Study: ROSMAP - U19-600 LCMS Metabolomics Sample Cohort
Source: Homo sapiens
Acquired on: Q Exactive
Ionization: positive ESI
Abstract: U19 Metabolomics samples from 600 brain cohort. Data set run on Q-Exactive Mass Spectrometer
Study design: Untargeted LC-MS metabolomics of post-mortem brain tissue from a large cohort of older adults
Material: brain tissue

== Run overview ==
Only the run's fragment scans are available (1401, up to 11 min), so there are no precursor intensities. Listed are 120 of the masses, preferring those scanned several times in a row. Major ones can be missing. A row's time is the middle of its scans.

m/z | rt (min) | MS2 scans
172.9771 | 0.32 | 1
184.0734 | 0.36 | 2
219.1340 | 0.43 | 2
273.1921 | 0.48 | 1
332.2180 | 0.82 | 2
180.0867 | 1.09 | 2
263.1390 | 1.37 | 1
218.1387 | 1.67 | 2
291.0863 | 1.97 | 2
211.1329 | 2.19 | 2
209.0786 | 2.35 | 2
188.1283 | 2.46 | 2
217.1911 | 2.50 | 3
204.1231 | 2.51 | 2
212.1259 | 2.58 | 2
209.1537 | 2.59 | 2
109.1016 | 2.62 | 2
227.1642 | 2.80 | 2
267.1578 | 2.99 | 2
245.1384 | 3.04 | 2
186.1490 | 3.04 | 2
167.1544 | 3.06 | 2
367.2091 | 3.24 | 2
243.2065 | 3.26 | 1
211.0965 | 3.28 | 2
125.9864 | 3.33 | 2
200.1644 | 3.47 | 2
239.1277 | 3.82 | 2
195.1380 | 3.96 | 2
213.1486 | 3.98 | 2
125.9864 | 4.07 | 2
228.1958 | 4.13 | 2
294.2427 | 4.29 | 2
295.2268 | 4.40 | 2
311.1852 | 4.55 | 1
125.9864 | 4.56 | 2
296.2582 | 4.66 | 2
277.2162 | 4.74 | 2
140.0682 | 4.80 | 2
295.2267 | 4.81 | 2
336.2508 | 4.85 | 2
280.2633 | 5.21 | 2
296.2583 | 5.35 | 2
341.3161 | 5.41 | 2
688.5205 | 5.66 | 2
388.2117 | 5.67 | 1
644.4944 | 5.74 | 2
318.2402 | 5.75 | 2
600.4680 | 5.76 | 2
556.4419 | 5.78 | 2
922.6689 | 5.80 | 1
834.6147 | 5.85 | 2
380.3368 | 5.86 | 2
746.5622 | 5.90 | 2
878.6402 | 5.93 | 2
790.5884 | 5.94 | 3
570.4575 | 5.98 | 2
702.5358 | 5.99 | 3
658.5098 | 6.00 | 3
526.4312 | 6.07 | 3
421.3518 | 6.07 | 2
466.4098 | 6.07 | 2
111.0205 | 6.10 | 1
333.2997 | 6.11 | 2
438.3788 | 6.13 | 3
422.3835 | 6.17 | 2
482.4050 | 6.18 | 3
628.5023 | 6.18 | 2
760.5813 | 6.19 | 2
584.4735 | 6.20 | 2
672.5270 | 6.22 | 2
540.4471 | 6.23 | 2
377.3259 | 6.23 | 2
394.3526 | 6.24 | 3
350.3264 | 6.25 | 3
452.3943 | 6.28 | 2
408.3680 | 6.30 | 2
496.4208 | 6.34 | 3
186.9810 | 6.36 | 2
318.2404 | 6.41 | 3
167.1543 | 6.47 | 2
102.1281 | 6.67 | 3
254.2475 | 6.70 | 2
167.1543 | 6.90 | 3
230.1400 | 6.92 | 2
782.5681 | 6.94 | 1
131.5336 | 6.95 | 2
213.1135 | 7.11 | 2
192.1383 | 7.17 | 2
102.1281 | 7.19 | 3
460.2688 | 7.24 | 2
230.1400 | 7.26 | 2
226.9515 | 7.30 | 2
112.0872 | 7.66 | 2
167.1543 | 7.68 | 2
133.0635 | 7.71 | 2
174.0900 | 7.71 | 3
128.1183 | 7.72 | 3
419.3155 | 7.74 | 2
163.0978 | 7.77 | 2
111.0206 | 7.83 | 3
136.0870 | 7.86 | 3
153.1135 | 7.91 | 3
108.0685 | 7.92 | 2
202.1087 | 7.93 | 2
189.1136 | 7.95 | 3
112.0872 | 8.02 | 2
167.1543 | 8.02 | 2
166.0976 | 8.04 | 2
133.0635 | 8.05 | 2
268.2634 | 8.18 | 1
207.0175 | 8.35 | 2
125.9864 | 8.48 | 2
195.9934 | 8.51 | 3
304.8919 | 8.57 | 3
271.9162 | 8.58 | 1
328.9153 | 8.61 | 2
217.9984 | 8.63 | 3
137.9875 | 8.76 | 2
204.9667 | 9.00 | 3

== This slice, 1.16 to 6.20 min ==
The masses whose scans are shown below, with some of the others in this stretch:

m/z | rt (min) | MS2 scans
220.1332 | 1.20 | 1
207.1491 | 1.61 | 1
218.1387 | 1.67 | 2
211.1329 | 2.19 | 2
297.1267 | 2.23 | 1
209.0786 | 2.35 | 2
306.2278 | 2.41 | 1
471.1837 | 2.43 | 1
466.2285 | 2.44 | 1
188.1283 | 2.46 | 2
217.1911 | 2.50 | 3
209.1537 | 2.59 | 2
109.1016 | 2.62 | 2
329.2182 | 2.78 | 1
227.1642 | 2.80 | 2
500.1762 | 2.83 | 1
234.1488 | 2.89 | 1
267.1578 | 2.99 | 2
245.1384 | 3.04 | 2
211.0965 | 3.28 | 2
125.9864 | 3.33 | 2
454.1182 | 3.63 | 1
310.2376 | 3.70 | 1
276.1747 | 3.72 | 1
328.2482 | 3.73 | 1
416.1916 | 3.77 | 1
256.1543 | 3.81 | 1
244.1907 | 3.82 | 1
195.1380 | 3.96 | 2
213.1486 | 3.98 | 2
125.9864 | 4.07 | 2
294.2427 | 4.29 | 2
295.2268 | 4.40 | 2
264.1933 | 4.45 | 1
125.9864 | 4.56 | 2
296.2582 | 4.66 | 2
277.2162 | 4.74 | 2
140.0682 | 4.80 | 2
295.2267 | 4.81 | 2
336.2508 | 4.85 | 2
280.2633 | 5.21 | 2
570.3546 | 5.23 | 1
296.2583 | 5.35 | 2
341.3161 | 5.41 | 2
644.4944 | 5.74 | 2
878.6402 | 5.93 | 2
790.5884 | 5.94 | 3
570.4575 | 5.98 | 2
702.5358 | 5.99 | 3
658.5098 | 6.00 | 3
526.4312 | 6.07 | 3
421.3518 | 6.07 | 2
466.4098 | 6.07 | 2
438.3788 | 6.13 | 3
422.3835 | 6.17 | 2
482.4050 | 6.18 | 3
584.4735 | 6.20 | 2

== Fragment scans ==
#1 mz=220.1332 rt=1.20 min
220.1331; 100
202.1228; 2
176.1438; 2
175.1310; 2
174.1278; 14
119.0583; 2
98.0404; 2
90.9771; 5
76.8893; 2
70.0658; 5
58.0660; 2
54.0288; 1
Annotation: [M+H]+ of C13H17NO2; best candidate, uncertain: Pethidinic acid, CN1CCC(C(=O)O)(c2ccccc2)CC1.
Fragment ions: 58.0660 C3H8N+ | 70.0658 C4H8N+ | 174.1278 C12H16N+ (CH2O2 lost) | 176.1438 C12H18N+ (CO2 lost) | 202.1228 C13H16NO+ (H2O lost) | 220.1331 precursor
Structure candidates for C13H17NO2 [M+H]+, most likely first: Pethidinic acid, CN1CCC(C(=O)O)(c2ccccc2)CC1 0.51 | 1-(2-methyl-4-pyridinyl)cyclohexane-1-carboxylic acid, Cc1cc(C2(C(=O)O)CCCCC2)ccn1 0.06 | 3-methyl-4-phenylpiperidine-4-carboxylic acid, CC1CNCCC1(C(=O)O)c1ccccc1 0.04 | none of these 0.39

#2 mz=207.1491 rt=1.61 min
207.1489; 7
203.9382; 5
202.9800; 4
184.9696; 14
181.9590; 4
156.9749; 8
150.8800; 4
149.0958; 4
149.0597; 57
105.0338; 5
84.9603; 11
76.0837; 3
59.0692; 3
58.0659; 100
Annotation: Ion C12H19N2O+, likely [M+H]+ of C12H18N2O; structure open.
Fragment ions: 58.0659 C3H8N+ | 105.0338 C7H5O+ | 207.1489 precursor
Structure candidates for C12H18N2O [M+H]+, most likely first: Norlidocaine, CCNCC(=O)Nc1c(C)cccc1C 0.24 | 2-amino-2',6'-butyroxylidide, CCC(N)C(=O)Nc1c(C)cccc1C 0.07 | none of these 0.69

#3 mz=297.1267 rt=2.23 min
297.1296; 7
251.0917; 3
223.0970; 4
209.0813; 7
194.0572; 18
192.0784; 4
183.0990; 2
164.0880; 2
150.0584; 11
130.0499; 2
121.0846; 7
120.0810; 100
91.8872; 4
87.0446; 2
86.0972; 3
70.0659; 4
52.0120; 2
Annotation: Tentatively H-Phe-Met-OH, CSCCC(NC(=O)C(N)Cc1ccccc1)C(=O)O or a related isomer (C14H20N2O3S, [M+H]+). Likely class: Carboxylic acids and derivatives.
Fragment ions: 70.0659 C4H8N+ | 120.0810 C8H10N+ | 150.0584 C5H12NO2S+ | 297.1296 precursor

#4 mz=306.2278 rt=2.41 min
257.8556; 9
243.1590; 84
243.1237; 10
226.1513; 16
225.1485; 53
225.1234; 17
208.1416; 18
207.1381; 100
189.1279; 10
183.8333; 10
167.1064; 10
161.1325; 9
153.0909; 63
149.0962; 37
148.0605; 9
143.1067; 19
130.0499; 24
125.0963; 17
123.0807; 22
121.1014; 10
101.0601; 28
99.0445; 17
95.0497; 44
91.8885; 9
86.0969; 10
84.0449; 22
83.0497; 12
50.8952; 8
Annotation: Composition C15H32NO5+; not identified further.
Fragment ions: 83.0497 C5H7O+ | 95.0497 C6H7O+ | 99.0445 C5H7O2+ | 101.0601 C5H9O2+ | 121.1014 C9H13+ | 123.0807 C8H11O+ | 125.0963 C8H13O+ | 143.1067 C8H15O2+ | 149.0962 C10H13O+ | 153.0909 C9H13O2+ | 161.1325 C12H17+ | 167.1064 C10H15O2+ | 189.1279 C13H17O+ | 207.1381 C13H19O2+ | 225.1485 C13H21O3+ | 243.1590 C13H23O4+

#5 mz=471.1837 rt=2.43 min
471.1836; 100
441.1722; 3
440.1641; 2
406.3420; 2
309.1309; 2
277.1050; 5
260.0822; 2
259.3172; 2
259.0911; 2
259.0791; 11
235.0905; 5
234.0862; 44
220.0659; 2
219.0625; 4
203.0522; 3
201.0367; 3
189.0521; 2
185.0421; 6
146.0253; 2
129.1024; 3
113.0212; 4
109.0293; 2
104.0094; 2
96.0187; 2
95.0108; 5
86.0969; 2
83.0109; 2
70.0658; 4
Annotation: Ion C20H32NaO11+, likely [M+Na]+ of C20H32O11; structure open. Likely class: Benzene and substituted derivatives.
Fragment ions: 83.0109 C2H4NaO2+ | 95.0108 C3H4NaO2+ | 113.0212 C3H6NaO3+ | 185.0421 C6H10NaO5+ | 189.0521 C9H10NaO3+ | 201.0367 C6H10NaO6+ | 203.0522 C6H12NaO6+ | 219.0625 C10H12NaO4+ | 234.0862 C11H15NaO4+• | 259.0791 C9H16NaO7+ | 277.1050 C13H18NaO5+ | 309.1309 C14H22NaO6+ | 471.1836 precursor
Structure candidates for C20H32O11 [M+Na]+, most likely first: COc1cc(CCCO)cc(OC)c1OC(CO)COC1OC(CO)C(O)C(O)C1O (in silico) 0.19 | COc1cc(OC(CO)COC2OC(CO)C(O)C(O)C2O)c(OC)cc1CCCO 0.13 | none of these 0.68

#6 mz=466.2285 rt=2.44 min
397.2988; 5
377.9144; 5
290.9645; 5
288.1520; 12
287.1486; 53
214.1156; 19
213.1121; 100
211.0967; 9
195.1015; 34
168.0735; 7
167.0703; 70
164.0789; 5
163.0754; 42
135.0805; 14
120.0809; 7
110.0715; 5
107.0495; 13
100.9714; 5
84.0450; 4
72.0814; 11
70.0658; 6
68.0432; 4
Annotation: Elutes with scan 5, and the two masses fit one molecule, C20H32O11, as [M+Na]+ there and [M+NH4]+ here. That would make the ion C20H36NO11+.
Fragment ions: 107.0495 C7H7O+ | 135.0805 C9H11O+ | 163.0754 C10H11O2+ | 167.0703 C9H11O3+ | 195.1015 C11H15O3+ | 211.0967 C11H15O4+ | 213.1121 C11H17O4+ | 287.1486 C14H23O6+
Structure candidates for C20H32O11 [M+NH4]+, most likely first: COc1cc(CCCO)cc(OC)c1OC(CO)COC1OC(CO)C(O)C(O)C1O (in silico) 0.14 | COc1cc(OC(CO)COC2OC(CO)C(O)C(O)C2O)c(OC)cc1CCCO 0.06 | none of these 0.80

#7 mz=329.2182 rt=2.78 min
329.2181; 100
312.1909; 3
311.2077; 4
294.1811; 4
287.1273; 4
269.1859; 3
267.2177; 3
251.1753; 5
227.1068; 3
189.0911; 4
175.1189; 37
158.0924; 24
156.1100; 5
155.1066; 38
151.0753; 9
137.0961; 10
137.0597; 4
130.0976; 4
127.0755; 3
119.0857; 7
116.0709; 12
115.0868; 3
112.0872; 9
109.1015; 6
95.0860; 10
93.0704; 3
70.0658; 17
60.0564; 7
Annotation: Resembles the [M+H]+ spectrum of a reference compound (CCCC=CC(=O)NC(CCCNC(=N)N)C(=O)O, m/z 271.1765); the precursor differs by +C3H6O. Formula C15H28N4O4, [M+H]+. The scaffold is a hypothesis.
Fragment ions: 70.0658 C4H8N+ | 112.0872 C5H10N3+ | 115.0868 C5H11N2O+ | 116.0709 C5H10NO2+ | 130.0976 C5H12N3O+ | 137.0961 C9H13O+ | 155.1066 C9H15O2+ | 158.0924 C6H12N3O2+ | 175.1189 C6H15N4O2+ | 251.1753 C14H23N2O2+ (CH6N2O2 lost) | 269.1859 C14H25N2O3+ (CH4N2O lost) | 311.2077 C15H27N4O3+ (H2O lost) | 329.2181 precursor

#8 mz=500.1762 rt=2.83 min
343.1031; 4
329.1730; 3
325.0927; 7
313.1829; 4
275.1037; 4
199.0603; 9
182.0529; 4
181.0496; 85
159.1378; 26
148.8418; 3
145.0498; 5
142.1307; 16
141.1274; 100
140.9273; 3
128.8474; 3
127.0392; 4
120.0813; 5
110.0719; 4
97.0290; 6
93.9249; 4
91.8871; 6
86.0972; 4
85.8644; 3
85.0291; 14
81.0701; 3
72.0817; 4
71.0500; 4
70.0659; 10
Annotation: Ion C22H30NO12+, likely [M+NH4]+ of C22H26O12; structure open.
Fragment ions: 71.0500 C4H7O+ | 85.0291 C4H5O2+ | 97.0290 C5H5O2+ | 127.0392 C6H7O3+ | 141.1274 C9H17O+ | 145.0498 C6H9O4+ | 159.1378 C9H19O2+ | 181.0496 C9H9O4+ | 199.0603 C9H11O5+ | 325.0927 C15H17O8+ | 343.1031 C15H19O9+
Structure candidates for C22H26O12 [M+NH4]+, most likely first: 4-Hydroxy-2-methoxyphenol 1-O-(6-O-syringoyl)glucoside, COc1cc(O)ccc1OC1OC(COC(=O)c2cc(OC)c(O)c(OC)c2)C(O)C(O)C1O 0.45 | COc1cc(OC2OC(COC(=O)c3cc(OC)c(O)c(OC)c3)C(O)C(O)C2O)ccc1O 0.21 | COc1ccc(OC2OC(COC(=O)c3cc(OC)c(O)c(OC)c3)C(O)C(O)C2O)c(O)c1 0.07 | none of these 0.27

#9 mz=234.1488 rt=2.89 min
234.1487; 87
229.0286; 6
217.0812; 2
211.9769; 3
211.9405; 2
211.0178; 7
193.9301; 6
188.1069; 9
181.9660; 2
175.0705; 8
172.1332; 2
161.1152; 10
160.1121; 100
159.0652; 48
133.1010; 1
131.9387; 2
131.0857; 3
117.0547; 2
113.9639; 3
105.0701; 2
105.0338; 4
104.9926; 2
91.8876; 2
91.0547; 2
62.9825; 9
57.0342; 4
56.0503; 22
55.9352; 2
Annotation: Composition C14H20NO2+; not identified further. Likely class: Piperidines.
Fragment ions: 56.0503 C3H6N+ | 105.0338 C7H5O+ | 160.1121 C11H14N+ (C3H6O2 lost) | 188.1069 C12H14NO+ (C2H6O lost) | 234.1487 precursor

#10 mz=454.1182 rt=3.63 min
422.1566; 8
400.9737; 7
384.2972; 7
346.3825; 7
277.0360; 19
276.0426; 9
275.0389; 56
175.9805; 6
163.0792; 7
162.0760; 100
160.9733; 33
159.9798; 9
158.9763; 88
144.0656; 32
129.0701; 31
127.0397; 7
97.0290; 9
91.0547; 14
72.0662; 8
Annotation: Ion C22H26Cl2NO5+, likely [M+H]+ of C22H25Cl2NO5; structure open.
Fragment ions: 91.0547 C7H7+ | 97.0290 C5H5O2+ | 127.0397 C6H7O3+ | 129.0701 C10H9+ | 144.0656 C6H10NO3+ | 158.9763 C7H5Cl2+ | 162.0760 C6H12NO4+ | 275.0389 C16H13Cl2+
Structure candidates for C22H25Cl2NO5 [M+H]+, most likely first: OCC1OC(NC2CCC(c3ccc(Cl)c(Cl)c3)c3ccccc32)C(O)C(O)C1O 0.11 | O=C(CNC1CCC(c2ccc(Cl)c(Cl)c2)c2ccccc21)C(O)C(O)C(O)CO (in silico) 0.04 | none of these 0.85

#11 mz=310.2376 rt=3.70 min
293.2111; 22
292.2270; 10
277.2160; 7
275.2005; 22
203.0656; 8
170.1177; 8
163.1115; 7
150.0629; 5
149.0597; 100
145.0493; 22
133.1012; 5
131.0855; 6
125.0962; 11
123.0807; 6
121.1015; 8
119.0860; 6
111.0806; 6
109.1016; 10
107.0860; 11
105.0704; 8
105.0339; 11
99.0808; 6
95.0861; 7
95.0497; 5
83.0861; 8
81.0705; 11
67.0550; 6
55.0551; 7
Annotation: Composition C18H32NO3+; not identified further.
Fragment ions: 55.0551 C4H7+ | 67.0550 C5H7+ | 81.0705 C6H9+ | 83.0861 C6H11+ | 95.0497 C6H7O+ | 95.0861 C7H11+ | 99.0808 C6H11O+ | 105.0339 C7H5O+ | 105.0704 C8H9+ | 107.0860 C8H11+ | 109.1016 C8H13+ | 111.0806 C7H11O+ | 119.0860 C9H11+ | 121.1015 C9H13+ | 123.0807 C8H11O+ | 125.0962 C8H13O+ | 131.0855 C10H11+ | 133.1012 C10H13+ | 149.0597 C9H9O2+ | 163.1115 C11H15O+ | 170.1177 C9H16NO2+ | 275.2005 C18H27O2+ (H2O + NH3 lost) | 292.2270 C18H30NO2+ (H2O lost) | 293.2111 C18H29O3+ (NH3 lost)

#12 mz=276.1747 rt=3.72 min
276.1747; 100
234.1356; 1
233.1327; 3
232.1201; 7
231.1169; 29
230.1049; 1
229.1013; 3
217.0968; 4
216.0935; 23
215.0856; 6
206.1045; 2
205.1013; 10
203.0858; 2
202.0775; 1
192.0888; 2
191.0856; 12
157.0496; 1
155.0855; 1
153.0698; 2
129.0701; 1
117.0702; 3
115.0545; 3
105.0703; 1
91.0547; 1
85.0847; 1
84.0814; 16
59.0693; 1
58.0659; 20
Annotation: Likely cyclobenzaprine, CN(C)CCC=C1c2ccccc2C=Cc2ccccc21 (C20H21N, [M+H]+). Likely class: Dibenzocycloheptenes.
Fragment ions: 58.0659 C3H8N+ dimethyliminium | 84.0814 C5H10N+ | 91.0547 C7H7+ benzyl/tropylium | 115.0545 C9H7+ | 117.0702 C9H9+ | 153.0698 C12H9+ | 191.0856 C15H11+ (C5H11N lost) | 203.0858 C16H11+ (C4H11N lost) | 205.1013 C16H13+ (C4H9N lost) | 216.0935 C17H12+• | 231.1169 C18H15+ (C2H7N lost) | 233.1327 C18H17+ (C2H5N lost) | 276.1747 precursor
Structure candidates for C20H21N [M+H]+, most likely first: cyclobenzaprine, CN(C)CCC=C1c2ccccc2C=Cc2ccccc21 0.75 | none of these 0.25

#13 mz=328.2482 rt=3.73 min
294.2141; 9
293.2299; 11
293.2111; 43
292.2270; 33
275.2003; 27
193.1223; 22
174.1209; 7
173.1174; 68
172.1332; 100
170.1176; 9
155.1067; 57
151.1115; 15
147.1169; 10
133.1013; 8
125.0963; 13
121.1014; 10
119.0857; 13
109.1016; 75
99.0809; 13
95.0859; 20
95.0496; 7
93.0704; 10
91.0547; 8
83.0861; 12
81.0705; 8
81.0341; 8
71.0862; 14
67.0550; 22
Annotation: Composition C18H34NO4+; not identified further.
Fragment ions: 67.0550 C5H7+ | 71.0862 C5H11+ | 81.0341 C5H5O+ | 81.0705 C6H9+ | 83.0861 C6H11+ | 91.0547 C7H7+ | 93.0704 C7H9+ | 95.0496 C6H7O+ | 95.0859 C7H11+ | 99.0809 C6H11O+ | 109.1016 C8H13+ | 119.0857 C9H11+ | 121.1014 C9H13+ | 125.0963 C8H13O+ | 133.1013 C10H13+ | 147.1169 C11H15+ | 151.1115 C10H15O+ | 155.1067 C9H15O2+ | 170.1176 C9H16NO2+ | 172.1332 C9H18NO2+ | 173.1174 C9H17O3+ | 275.2003 C18H27O2+ (2 H2O + NH3 lost) | 292.2270 C18H30NO2+ (2 H2O lost) | 293.2111 C18H29O3+ (H2O + NH3 lost)

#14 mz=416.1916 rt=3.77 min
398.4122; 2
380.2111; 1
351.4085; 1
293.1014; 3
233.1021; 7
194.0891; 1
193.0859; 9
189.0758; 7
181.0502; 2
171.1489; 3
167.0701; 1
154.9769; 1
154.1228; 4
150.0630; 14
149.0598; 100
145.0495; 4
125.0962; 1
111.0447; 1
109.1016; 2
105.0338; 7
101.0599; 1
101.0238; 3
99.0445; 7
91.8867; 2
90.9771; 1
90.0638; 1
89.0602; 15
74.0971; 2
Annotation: Ion C19H30NO9+, likely [M+NH4]+ of C19H26O9; structure open. Likely class: Benzene and substituted derivatives.
Fragment ions: 89.0602 C4H9O2+ | 99.0445 C5H7O2+ | 105.0338 C7H5O+ | 149.0598 C9H9O2+ | 189.0758 C8H13O5+ | 193.0859 C11H13O3+ | 233.1021 C10H17O6+
Structure candidates for C19H26O9 [M+NH4]+, most likely first: O=C(CCC(=O)OCCOCCOC(=O)c1ccccc1)OCCOCCO (in silico) 0.21 | none of these 0.79

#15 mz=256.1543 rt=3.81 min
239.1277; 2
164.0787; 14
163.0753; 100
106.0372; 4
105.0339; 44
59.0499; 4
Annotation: Ion C13H22NO4+, likely [M+NH4]+ of C13H18O4; structure open. Likely class: Benzene and substituted derivatives.
Fragment ions: 59.0499 C3H7O+ | 105.0339 C7H5O+ | 163.0753 C10H11O2+
Structure candidates for C13H18O4 [M+NH4]+, most likely first: 1-(2-hydroxypropoxy)propan-2-yl benzoate, CC(O)COCC(C)OC(=O)c1ccccc1 0.13 | 1-(1-hydroxypropan-2-yloxy)propan-2-yl benzoate, CC(CO)OCC(C)OC(=O)c1ccccc1 0.10 | 2-(2-hydroxypropoxy)propyl benzoate, CC(O)COC(C)COC(=O)c1ccccc1 0.04 | 2-(1-hydroxypropan-2-yloxy)propyl benzoate, CC(CO)OC(C)COC(=O)c1ccccc1 0.03 | none of these 0.70

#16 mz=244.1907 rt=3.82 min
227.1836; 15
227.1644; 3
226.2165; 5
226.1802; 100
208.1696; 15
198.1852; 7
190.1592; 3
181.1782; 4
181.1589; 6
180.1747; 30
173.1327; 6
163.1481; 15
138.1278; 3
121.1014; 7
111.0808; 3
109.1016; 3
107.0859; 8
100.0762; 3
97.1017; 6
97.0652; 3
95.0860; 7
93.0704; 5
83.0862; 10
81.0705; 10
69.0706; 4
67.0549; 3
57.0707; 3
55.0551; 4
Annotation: Ion C13H26NO3+, likely [M+H]+ of C13H25NO3; structure open. Likely class: Fatty Acyls.
Fragment ions: 55.0551 C4H7+ | 81.0705 C6H9+ | 83.0862 C6H11+ | 93.0704 C7H9+ | 95.0860 C7H11+ | 97.1017 C7H13+ | 107.0859 C8H11+ | 121.1014 C9H13+ | 163.1481 C12H19+ | 173.1327 C13H17+ | 180.1747 C12H22N+ (CH2O2 + H2O lost) | 181.1589 C12H21O+ (CH5NO2 lost) | 198.1852 C12H24NO+ (CH2O2 lost) | 208.1696 C13H22NO+ (2 H2O lost) | 226.1802 C13H24NO2+ (H2O lost)
Structure candidates for C13H25NO3 [M+H]+, most likely first: 13-amino-13-oxotridecanoic acid, NC(=O)CCCCCCCCCCCC(=O)O (in silico) 0.21 | none of these 0.79

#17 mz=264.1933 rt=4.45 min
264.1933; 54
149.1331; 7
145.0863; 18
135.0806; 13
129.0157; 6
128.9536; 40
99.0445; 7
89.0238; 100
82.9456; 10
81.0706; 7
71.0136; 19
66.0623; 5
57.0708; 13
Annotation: Composition C14H27NNaO2+; not identified further. This ion alone may not settle the call.
Fragment ions: 57.0708 C4H9+ | 71.0136 C3H3O2+ | 81.0706 C6H9+ | 99.0445 C5H7O2+ | 135.0806 C9H11O+ | 149.1331 C11H17+ | 264.1933 precursor

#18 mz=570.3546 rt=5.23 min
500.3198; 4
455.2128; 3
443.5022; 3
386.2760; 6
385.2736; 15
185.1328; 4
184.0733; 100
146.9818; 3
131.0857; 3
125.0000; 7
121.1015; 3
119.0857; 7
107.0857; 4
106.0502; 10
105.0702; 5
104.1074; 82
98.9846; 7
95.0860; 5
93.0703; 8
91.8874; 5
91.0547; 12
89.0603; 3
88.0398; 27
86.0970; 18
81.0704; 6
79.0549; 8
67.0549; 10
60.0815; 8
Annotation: Ion C30H53NO7P+, likely [M+H]+ of C30H52NO7P; structure open. Likely class: Glycerophospholipids.
Fragment ions: 60.0815 C3H10N+ | 67.0549 C5H7+ | 79.0549 C6H7+ | 81.0704 C6H9+ | 86.0970 C5H12N+ | 88.0398 C3H6NO2+ | 91.0547 C7H7+ | 93.0703 C7H9+ | 95.0860 C7H11+ | 98.9846 H4O4P+ | 104.1074 C5H14NO+ | 105.0702 C8H9+ | 106.0502 C3H8NO3+ | 119.0857 C9H11+ | 125.0000 C2H6O4P+ | 184.0733 C5H15NO4P+ | 385.2736 C25H37O3+

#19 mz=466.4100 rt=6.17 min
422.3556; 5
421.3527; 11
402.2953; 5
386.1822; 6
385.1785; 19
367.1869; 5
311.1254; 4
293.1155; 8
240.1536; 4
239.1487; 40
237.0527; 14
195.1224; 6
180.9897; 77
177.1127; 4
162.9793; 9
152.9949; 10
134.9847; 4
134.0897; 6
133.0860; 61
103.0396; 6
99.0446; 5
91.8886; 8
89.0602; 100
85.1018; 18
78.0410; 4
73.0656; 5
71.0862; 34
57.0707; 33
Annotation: Ion C25H56NO6+, likely [M+NH4]+ of C25H52O6; structure open. Likely class: Organooxygen compounds.
Fragment ions: 57.0707 C4H9+ | 71.0862 C5H11+ | 73.0656 C4H9O+ | 85.1018 C6H13+ | 99.0446 C5H7O2+ | 103.0396 C4H7O3+ | 195.1224 C8H19O5+ | 239.1487 C10H23O6+ | 421.3527 C23H49O6+ (C2H7N lost)
Structure candidates for C25H52O6 [M+NH4]+, most likely first: CCCCCCCCCCCCCCCOCCOCCOCCOCCOCCO 0.50 | none of these 0.50

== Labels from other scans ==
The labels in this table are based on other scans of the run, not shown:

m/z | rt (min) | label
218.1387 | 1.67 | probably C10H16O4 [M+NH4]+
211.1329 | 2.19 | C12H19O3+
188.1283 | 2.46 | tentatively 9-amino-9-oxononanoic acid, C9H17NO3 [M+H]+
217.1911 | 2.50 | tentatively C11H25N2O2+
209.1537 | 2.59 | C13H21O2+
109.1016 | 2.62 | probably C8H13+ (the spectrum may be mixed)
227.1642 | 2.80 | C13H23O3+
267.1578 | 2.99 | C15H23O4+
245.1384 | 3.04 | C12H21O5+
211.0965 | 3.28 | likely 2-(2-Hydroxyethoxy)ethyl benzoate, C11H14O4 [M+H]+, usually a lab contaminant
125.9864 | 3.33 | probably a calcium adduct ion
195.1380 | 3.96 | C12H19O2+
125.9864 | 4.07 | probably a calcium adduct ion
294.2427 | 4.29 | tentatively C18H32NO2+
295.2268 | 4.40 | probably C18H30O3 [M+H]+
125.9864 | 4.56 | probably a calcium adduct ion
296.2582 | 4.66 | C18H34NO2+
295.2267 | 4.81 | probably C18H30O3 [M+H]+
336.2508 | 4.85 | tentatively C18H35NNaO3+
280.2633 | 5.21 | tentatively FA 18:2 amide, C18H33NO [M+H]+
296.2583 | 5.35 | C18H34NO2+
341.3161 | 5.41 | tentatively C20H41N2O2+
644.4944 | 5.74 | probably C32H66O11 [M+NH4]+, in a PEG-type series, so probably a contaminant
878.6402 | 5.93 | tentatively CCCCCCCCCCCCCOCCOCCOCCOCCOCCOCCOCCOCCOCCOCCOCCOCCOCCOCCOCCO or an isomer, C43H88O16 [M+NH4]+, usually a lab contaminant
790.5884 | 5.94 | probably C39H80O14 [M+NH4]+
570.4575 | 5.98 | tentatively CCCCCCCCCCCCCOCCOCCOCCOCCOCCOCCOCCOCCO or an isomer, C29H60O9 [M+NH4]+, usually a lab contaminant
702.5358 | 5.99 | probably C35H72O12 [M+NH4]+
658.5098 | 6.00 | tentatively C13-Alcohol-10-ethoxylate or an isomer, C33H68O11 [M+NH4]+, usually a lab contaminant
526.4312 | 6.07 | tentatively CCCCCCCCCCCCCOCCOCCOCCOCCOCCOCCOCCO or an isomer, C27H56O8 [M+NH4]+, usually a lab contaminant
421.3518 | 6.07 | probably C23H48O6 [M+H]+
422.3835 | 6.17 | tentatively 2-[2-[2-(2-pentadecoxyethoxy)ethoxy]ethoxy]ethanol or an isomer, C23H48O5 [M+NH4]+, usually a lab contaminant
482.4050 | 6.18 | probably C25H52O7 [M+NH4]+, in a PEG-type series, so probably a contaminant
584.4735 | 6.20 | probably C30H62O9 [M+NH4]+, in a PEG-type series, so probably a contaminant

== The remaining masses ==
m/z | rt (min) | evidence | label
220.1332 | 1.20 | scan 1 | tentatively Pethidinic acid, C13H17NO2 [M+H]+
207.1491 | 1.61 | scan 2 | probably C12H18N2O [M+H]+
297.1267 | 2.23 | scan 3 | tentatively H-Phe-Met-OH or an isomer, C14H20N2O3S [M+H]+
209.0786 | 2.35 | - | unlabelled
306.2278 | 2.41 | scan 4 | C15H32NO5+
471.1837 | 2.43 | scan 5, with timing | probably [M+Na]+ of the molecule that gives 466.2285 (C20H32O11)
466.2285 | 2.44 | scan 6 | probably C20H32O11 [M+NH4]+
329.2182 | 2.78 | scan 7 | probably C15H28N4O4 [M+H]+
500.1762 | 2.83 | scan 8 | probably C22H26O12 [M+NH4]+
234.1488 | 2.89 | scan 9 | C14H20NO2+
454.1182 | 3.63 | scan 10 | probably C22H25Cl2NO5 [M+H]+
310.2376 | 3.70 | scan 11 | C18H32NO3+
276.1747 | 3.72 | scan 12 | likely cyclobenzaprine, C20H21N [M+H]+
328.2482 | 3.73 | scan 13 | C18H34NO4+
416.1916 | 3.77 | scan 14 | probably C19H26O9 [M+NH4]+
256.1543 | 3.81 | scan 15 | probably C13H18O4 [M+NH4]+
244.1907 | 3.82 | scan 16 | probably C13H25NO3 [M+H]+
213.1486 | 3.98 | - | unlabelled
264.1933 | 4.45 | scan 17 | probably C14H27NNaO2+
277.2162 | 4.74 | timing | probably [M+H-H2O]+ of the molecule that gives 295.2267 (C18H30O3)
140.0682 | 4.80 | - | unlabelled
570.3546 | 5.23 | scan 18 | probably C30H52NO7P [M+H]+
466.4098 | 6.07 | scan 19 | probably C25H52O6 [M+NH4]+
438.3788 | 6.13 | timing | probably [M+NH4]+ of the molecule that gives 421.3518 (C23H48O6)

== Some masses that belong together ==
- At 2.44 min, 2 masses probably come from one molecule, C20H32O11: 466.2285 [M+NH4]+ and 471.1837 [M+Na]+.
- At 4.81 min, 2 masses probably come from one molecule, C18H30O3: 295.2267 [M+H]+ and 277.2162 [M+H-H2O]+.
- At 6.07 min, 2 masses probably come from one molecule, C23H48O6: 421.3518 [M+H]+ and 438.3788 [M+NH4]+.